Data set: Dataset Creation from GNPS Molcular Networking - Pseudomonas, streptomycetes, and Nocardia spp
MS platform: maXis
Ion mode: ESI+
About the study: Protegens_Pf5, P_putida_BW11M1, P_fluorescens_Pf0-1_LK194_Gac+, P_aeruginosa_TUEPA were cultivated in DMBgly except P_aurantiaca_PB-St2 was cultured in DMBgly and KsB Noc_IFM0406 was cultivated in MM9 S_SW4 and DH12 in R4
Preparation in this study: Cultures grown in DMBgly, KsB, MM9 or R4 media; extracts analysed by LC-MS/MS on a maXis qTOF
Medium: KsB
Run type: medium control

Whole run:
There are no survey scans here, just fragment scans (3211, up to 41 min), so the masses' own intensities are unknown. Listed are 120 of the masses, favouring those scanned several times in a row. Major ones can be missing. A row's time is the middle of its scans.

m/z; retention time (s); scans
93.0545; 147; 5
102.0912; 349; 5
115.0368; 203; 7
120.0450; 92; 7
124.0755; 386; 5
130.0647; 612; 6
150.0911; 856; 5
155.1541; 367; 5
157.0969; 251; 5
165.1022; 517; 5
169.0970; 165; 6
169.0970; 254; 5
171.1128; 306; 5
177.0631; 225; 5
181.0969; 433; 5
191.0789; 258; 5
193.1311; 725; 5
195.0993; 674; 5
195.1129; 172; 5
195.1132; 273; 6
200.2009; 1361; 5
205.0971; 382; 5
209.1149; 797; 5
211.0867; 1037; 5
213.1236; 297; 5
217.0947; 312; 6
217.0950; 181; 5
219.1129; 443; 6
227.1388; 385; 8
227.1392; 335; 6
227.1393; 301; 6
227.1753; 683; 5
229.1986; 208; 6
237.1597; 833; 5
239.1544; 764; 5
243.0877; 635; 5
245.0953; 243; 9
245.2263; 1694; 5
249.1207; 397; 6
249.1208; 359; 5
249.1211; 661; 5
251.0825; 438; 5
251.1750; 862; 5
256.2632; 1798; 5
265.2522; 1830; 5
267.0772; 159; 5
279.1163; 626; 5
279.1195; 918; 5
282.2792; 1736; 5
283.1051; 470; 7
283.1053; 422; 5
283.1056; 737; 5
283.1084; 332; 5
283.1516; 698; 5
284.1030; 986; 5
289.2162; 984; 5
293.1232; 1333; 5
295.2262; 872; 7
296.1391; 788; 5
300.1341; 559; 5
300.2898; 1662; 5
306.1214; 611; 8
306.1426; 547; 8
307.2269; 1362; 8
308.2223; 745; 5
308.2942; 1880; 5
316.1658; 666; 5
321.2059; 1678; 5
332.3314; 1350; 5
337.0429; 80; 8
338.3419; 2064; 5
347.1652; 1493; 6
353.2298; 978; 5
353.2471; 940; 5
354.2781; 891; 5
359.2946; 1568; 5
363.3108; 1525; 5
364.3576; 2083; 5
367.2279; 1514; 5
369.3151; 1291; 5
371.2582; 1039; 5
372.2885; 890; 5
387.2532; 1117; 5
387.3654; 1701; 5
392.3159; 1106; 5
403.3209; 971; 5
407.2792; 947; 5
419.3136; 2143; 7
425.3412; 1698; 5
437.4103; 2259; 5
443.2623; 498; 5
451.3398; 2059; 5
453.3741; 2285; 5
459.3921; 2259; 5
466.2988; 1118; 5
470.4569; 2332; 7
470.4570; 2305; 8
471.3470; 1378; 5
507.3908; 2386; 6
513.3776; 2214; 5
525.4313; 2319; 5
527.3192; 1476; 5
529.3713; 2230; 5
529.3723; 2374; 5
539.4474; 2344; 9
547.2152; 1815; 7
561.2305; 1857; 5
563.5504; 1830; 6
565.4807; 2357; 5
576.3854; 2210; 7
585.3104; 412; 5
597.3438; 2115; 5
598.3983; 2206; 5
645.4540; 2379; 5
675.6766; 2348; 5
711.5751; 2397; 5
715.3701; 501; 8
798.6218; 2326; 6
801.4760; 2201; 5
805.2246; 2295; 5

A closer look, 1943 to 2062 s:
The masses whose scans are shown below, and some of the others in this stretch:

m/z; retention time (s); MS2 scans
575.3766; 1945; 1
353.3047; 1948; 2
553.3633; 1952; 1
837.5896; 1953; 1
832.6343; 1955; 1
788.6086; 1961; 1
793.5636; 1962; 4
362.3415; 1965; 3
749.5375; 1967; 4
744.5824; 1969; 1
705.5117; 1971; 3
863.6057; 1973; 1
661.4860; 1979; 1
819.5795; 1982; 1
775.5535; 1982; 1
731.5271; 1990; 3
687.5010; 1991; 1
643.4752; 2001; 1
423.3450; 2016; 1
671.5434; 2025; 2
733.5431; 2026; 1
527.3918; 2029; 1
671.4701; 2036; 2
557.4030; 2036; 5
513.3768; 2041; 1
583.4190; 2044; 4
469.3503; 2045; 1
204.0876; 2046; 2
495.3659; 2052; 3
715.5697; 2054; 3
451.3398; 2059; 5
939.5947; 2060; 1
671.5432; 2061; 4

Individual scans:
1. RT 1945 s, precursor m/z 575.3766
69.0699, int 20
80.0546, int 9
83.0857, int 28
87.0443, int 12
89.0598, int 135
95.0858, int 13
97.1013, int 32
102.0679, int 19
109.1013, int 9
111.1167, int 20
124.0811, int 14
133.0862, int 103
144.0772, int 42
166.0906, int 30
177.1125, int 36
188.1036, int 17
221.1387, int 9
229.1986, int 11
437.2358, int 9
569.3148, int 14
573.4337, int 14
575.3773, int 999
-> Ion C28H56NaO10+, likely [M+Na]+ of C28H56O10; structure open.
Annotated peaks:
575.3773: C28H56NaO10+ precursor
437.2358: C18H38NaO10+
221.1387: C10H21O5+
177.1125: C8H17O4+
133.0862: C6H13O3+
111.1167: C8H15+
109.1013: C8H13+
97.1013: C7H13+
95.0858: C7H11+
89.0598: C4H9O2+
87.0443: C4H7O2+
83.0857: C6H11+
69.0699: C5H9+

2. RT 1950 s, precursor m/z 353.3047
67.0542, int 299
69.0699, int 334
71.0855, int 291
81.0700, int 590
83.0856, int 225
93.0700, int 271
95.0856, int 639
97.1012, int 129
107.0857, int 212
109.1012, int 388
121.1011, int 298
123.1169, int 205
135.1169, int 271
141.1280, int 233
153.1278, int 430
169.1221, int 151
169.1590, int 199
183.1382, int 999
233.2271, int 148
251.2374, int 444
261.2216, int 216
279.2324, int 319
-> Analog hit: 8-hydroxy-8-(3-octyloxiran-2-yl)octanoic acid | CCCCCCCCC1OC1C(O)CCCCCCC(=O)O | [M+H-H2O]+ | delta +56.0626 | +C4H8. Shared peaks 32, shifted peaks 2. Ion formula C22H41O3+. Probably C4H8 more (longer chain); the site is not known. The scaffold is a hypothesis.
Annotated peaks:
279.2324: C18H31O2+ loss of C4H10O
251.2374: C17H31O+
233.2271: C17H29+
183.1382: C11H19O2+
153.1278: C10H17O+
141.1280: C9H17O+
135.1169: C10H15+
123.1169: C9H15+
121.1011: C9H13+
109.1012: C8H13+
107.0857: C8H11+
97.1012: C7H13+
95.0856: C7H11+
93.0700: C7H9+
83.0856: C6H11+
81.0700: C6H9+
71.0855: C5H11+
69.0699: C5H9+
67.0542: C5H7+

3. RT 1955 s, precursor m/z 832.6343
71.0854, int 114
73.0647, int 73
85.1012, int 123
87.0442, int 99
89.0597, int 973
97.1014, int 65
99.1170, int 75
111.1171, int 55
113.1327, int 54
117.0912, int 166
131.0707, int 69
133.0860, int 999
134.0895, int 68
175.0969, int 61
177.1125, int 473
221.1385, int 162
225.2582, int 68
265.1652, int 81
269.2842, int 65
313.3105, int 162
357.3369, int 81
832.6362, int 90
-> Ion C42H90NO14+, likely [M+NH4]+ of C42H86O14; structure open. Class: Organooxygen compounds.
Annotated peaks:
832.6362: C42H90NO14+ precursor
357.3369: C22H45O3+
313.3105: C20H41O2+
269.2842: C18H37O+
265.1652: C12H25O6+
225.2582: C16H33+
221.1385: C10H21O5+
177.1125: C8H17O4+
175.0969: C8H15O4+
133.0860: C6H13O3+
131.0707: C6H11O3+
117.0912: C6H13O2+
113.1327: C8H17+
111.1171: C8H15+
99.1170: C7H15+
97.1014: C7H13+
89.0597: C4H9O2+
87.0442: C4H7O2+
85.1012: C6H13+
73.0647: C4H9O+
71.0854: C5H11+

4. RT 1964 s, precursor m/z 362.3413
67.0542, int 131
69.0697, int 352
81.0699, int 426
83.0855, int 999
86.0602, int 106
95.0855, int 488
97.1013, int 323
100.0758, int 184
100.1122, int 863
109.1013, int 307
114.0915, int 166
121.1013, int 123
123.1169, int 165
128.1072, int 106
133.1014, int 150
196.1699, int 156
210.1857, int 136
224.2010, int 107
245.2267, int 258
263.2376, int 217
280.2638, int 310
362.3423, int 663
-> Composition C24H44NO+; not identified further.
Annotated peaks:
362.3423: C24H44NO+ precursor
280.2638: C18H34NO+ loss of C6H10
263.2376: C18H31O+ loss of C6H13N
245.2267: C18H29+
224.2010: C14H26NO+
210.1857: C13H24NO+
196.1699: C12H22NO+
133.1014: C10H13+
128.1072: C7H14NO+
123.1169: C9H15+
121.1013: C9H13+
114.0915: C6H12NO+
109.1013: C8H13+
100.1122: C6H14N+
100.0758: C5H10NO+
97.1013: C7H13+
95.0855: C7H11+
86.0602: C4H8NO+
83.0855: C6H11+
81.0699: C6H9+
69.0697: C5H9+
67.0542: C5H7+

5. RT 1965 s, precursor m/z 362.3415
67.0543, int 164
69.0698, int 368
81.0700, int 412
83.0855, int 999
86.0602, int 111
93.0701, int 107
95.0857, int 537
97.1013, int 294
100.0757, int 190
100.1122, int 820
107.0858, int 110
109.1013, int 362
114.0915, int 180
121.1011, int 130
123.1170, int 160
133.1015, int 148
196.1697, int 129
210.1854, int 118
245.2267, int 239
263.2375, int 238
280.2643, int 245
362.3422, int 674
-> Composition C24H44NO+; not identified further.
Annotated peaks:
362.3422: C24H44NO+ precursor
280.2643: C18H34NO+ loss of C6H10
263.2375: C18H31O+ loss of C6H13N
245.2267: C18H29+
210.1854: C13H24NO+
196.1697: C12H22NO+
133.1015: C10H13+
123.1170: C9H15+
121.1011: C9H13+
114.0915: C6H12NO+
109.1013: C8H13+
107.0858: C8H11+
100.1122: C6H14N+
100.0757: C5H10NO+
97.1013: C7H13+
95.0857: C7H11+
93.0701: C7H9+
86.0602: C4H8NO+
83.0855: C6H11+
81.0700: C6H9+
69.0698: C5H9+
67.0543: C5H7+

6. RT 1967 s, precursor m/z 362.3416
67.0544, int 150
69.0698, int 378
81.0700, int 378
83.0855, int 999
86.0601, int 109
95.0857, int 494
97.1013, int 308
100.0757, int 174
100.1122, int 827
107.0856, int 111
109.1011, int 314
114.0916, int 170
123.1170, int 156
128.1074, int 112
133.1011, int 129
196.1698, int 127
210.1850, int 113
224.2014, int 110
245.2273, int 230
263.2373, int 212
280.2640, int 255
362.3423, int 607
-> Composition C24H44NO+; not identified further.
Annotated peaks:
362.3423: C24H44NO+ precursor
280.2640: C18H34NO+ loss of C6H10
263.2373: C18H31O+ loss of C6H13N
245.2273: C18H29+
224.2014: C14H26NO+
210.1850: C13H24NO+
196.1698: C12H22NO+
133.1011: C10H13+
128.1074: C7H14NO+
123.1170: C9H15+
114.0916: C6H12NO+
109.1011: C8H13+
107.0856: C8H11+
100.1122: C6H14N+
100.0757: C5H10NO+
97.1013: C7H13+
95.0857: C7H11+
86.0601: C4H8NO+
83.0855: C6H11+
81.0700: C6H9+
69.0698: C5H9+
67.0544: C5H7+

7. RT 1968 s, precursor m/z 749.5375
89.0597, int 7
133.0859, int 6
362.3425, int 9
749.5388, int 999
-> Composition C38H78NaO12+; not identified further. Class: Organooxygen compounds. Another ion of the same compound would help confirm this.
Annotated peaks:
749.5388: C38H78NaO12+ precursor
133.0859: C6H13O3+
89.0597: C4H9O2+

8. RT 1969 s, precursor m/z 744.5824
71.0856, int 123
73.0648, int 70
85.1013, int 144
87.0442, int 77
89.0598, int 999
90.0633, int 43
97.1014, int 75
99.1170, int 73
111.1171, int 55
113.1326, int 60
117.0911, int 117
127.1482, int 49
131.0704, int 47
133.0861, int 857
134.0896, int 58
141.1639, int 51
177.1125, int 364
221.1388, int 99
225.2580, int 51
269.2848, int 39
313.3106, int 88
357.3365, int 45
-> Ion C38H82NO12+, likely [M+NH4]+ of C38H78O12; structure open. Class: Organooxygen compounds.
Annotated peaks:
357.3365: C22H45O3+
313.3106: C20H41O2+
225.2580: C16H33+
221.1388: C10H21O5+
177.1125: C8H17O4+
141.1639: C10H21+
133.0861: C6H13O3+
131.0704: C6H11O3+
127.1482: C9H19+
117.0911: C6H13O2+
113.1326: C8H17+
111.1171: C8H15+
99.1170: C7H15+
97.1014: C7H13+
89.0598: C4H9O2+
87.0442: C4H7O2+
85.1013: C6H13+
73.0648: C4H9O+
71.0856: C5H11+
Possible structures for C38H78O12 [M+NH4]+ (probability):
CCCCCCCCCCCCCCCCOCCOCCOCCOCCOCCOCCOCCOCCOCCOCCOCCO: 0.44
something else: 0.56

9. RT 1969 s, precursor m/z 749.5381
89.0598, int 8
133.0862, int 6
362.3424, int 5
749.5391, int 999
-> Comes out with scan 8, and the two masses fit one molecule, C38H78O12, as [M+NH4]+ there and [M+Na]+ here. [M+Na]+ of C38H78O12; a weak lead is CCCCCCCCCCCCCCCCOCCOCCOCCOCCOCCOCCOCCOCCOCCOCCOCCO or something close to it. Class: Organooxygen compounds. Another ion of the same compound would help confirm this.
Annotated peaks:
749.5391: C38H78NaO12+ precursor
133.0862: C6H13O3+
89.0598: C4H9O2+

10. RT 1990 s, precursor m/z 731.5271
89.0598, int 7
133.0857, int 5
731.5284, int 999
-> [M+Na]+ of C38H76O11; a weak lead is CCCCCCCCC=CCCCCCCCCOCCOCCOCCOCCOCCOCCOCCOCCOCCOCCO or something close to it. Another ion of the same compound would help confirm this.

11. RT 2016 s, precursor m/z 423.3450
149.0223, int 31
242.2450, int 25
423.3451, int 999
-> Ion formula probably C24H48NaO4+. Another ion of the same compound would help confirm this.

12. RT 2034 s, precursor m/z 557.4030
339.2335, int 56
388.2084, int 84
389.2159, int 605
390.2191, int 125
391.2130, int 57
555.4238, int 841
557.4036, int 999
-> Ion formula probably C30H62NaO3S2+.

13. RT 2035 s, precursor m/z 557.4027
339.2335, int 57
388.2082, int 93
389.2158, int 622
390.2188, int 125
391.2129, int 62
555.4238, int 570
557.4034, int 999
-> Ion formula probably C30H62NaO3S2+.
Annotated peaks:
557.4034: C30H62NaO3S2+ precursor
389.2158: C18H38NaO3S2+
339.2335: C18H36NaO2S+
Possible structures for C30H62O3S2 [M+Na]+ (probability):
CCCCCCCCCCCCSCCOCCOCCS(=O)CCCCCCCCCCCC (in silico): 0.13
something else: 0.87

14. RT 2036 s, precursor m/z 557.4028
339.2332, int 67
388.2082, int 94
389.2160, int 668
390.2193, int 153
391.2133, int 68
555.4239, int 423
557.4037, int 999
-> Ion formula probably C30H62NaO3S2+.
Annotated peaks:
557.4037: C30H62NaO3S2+ precursor
389.2160: C18H38NaO3S2+
339.2332: C18H36NaO2S+
Possible structures for C30H62O3S2 [M+Na]+ (probability):
CCCCCCCCCCCCSCCOCCOCCS(=O)CCCCCCCCCCCC (in silico): 0.13
something else: 0.87

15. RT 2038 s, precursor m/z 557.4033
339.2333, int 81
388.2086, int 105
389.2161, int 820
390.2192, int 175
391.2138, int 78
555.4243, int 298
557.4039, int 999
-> Ion formula probably C30H62NaO3S2+.
Annotated peaks:
557.4039: C30H62NaO3S2+ precursor
389.2161: C18H38NaO3S2+
339.2333: C18H36NaO2S+
Possible structures for C30H62O3S2 [M+Na]+ (probability):
CCCCCCCCCCCCSCCOCCOCCS(=O)CCCCCCCCCCCC (in silico): 0.13
something else: 0.87

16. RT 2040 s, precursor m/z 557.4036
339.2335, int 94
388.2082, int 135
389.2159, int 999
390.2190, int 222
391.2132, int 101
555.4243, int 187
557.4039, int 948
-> Ion formula probably C30H62NaO3S2+.
Annotated peaks:
557.4039: C30H62NaO3S2+ precursor
389.2159: C18H38NaO3S2+
339.2335: C18H36NaO2S+
Possible structures for C30H62O3S2 [M+Na]+ (probability):
CCCCCCCCCCCCSCCOCCOCCS(=O)CCCCCCCCCCCC (in silico): 0.13
something else: 0.87

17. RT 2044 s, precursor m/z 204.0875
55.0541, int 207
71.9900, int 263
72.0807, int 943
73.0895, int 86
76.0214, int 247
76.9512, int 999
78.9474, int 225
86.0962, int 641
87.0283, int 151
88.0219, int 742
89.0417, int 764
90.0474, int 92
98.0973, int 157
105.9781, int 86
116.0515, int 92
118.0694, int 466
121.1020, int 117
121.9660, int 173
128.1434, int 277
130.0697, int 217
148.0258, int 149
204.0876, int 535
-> Ion formula probably C9H18NS2+. This spectrum alone may not be enough to confirm it.
Annotated peaks:
204.0876: C9H18NS2+ precursor
148.0258: C5H10NS2+ loss of C4H8
130.0697: C6H12NS+ loss of C3H6S
128.1434: C8H18N+ loss of CS2
121.1020: C9H13+
118.0694: C5H12NS+ loss of C4H6S
105.9781: C2H4NS2+ loss of C7H14
98.0973: C6H12N+
89.0417: C4H9S+
88.0219: C3H6NS+
86.0962: C5H12N+
76.9512: CHS2+
76.0214: C2H6NS+
72.0807: C4H10N+
71.9900: C2H2NS+
55.0541: C4H7+

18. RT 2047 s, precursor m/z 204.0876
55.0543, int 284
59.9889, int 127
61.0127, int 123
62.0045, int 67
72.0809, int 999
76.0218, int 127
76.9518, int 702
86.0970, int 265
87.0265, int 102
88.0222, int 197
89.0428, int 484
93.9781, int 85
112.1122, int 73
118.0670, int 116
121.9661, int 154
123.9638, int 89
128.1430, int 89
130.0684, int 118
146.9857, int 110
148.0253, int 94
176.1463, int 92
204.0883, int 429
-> Ion formula probably C9H18NS2+. This spectrum alone may not be enough to confirm it.
Annotated peaks:
204.0883: C9H18NS2+ precursor
148.0253: C5H10NS2+ loss of C4H8
130.0684: C6H12NS+ loss of C3H6S
128.1430: C8H18N+ loss of CS2
112.1122: C7H14N+ loss of C2H4S2
93.9781: CH4NS2+
89.0428: C4H9S+
88.0222: C3H6NS+
87.0265: C4H7S+
86.0970: C5H12N+
76.9518: CHS2+
76.0218: C2H6NS+
72.0809: C4H10N+
55.0543: C4H7+

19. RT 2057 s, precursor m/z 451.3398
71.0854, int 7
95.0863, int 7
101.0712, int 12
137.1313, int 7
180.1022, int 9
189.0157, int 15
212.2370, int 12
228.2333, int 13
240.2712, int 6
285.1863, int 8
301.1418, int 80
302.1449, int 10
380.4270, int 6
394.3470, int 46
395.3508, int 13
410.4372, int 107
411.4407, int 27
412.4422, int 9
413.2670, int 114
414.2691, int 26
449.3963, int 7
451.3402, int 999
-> Low-mass fragments fit 101.0712 C4H9N2O+, 95.0863 C7H11+, 71.0854 C5H11+. No formula scored well. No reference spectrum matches.

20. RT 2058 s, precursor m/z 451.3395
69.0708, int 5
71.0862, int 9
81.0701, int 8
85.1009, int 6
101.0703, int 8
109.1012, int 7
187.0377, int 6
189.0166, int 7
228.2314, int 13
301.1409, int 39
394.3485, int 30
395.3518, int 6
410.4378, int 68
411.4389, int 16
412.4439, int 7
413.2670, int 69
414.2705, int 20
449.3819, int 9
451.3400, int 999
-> Low-mass fragments fit 109.1012 C8H13+, 85.1009 C6H13+, 81.0701 C6H9+, 71.0862 C5H11+, 69.0708 C5H9+. No formula scored well. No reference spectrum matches.

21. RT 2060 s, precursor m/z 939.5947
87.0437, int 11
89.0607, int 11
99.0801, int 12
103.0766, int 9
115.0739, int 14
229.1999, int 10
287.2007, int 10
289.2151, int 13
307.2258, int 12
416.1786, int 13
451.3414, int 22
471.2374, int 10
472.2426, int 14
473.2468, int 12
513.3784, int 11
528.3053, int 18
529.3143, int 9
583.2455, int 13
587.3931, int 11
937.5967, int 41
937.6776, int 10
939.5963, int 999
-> Low-mass fragments fit 87.0437 C4H7O2+. No formula scored well. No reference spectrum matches.

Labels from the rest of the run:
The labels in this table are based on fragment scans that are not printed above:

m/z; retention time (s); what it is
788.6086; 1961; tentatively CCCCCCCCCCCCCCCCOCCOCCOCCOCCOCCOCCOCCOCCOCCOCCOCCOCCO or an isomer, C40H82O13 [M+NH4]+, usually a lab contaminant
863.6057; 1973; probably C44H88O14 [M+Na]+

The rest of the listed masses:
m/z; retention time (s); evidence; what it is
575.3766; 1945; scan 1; probably C28H56O10 [M+Na]+
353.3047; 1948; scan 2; C22H41O3+
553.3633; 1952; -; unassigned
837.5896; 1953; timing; probably [M+Na]+ of the molecule that gives 832.6343 (C42H86O14)
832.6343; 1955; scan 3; probably C42H86O14 [M+NH4]+
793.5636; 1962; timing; probably [M+Na]+ of the molecule that gives 788.6086 (C40H82O13), usually a lab contaminant
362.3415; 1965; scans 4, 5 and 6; C24H44NO+
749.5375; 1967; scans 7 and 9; tentatively CCCCCCCCCCCCCCCCOCCOCCOCCOCCOCCOCCOCCOCCOCCOCCOCCO or an isomer, C38H78O12 [M+Na]+, usually a lab contaminant
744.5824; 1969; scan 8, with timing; probably [M+NH4]+ of the molecule that gives 749.5375 (C38H78O12), usually a lab contaminant
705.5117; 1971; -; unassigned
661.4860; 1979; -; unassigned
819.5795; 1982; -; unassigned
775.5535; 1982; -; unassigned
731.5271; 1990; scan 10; tentatively CCCCCCCCC=CCCCCCCCCOCCOCCOCCOCCOCCOCCOCCOCCOCCOCCO or an isomer, C38H76O11 [M+Na]+, usually a lab contaminant
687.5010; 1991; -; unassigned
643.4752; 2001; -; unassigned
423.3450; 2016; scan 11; tentatively C24H48NaO4+
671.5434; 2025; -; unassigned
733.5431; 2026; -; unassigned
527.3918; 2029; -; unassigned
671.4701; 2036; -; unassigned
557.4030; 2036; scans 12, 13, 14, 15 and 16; tentatively C30H62NaO3S2+
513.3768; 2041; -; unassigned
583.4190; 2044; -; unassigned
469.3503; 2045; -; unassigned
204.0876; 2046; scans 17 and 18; tentatively C9H18NS2+
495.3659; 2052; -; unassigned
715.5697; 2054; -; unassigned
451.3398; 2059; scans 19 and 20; unassigned
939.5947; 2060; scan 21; unassigned
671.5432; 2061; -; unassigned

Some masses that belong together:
- At 1955 s, 2 masses probably come from one molecule, C42H86O14: 832.6343 [M+NH4]+ and 837.5896 [M+Na]+.
- At 1961 s, 2 masses probably come from one molecule, tentatively CCCCCCCCCCCCCCCCOCCOCCOCCOCCOCCOCCOCCOCCOCCOCCOCCOCCO or an isomer (C40H82O13), usually a lab contaminant: 788.6086 [M+NH4]+ and 793.5636 [M+Na]+.
- At 1967 s, 2 masses probably come from one molecule, tentatively CCCCCCCCCCCCCCCCOCCOCCOCCOCCOCCOCCOCCOCCOCCOCCOCCO or an isomer (C38H78O12), usually a lab contaminant: 749.5375 [M+Na]+ and 744.5824 [M+NH4]+.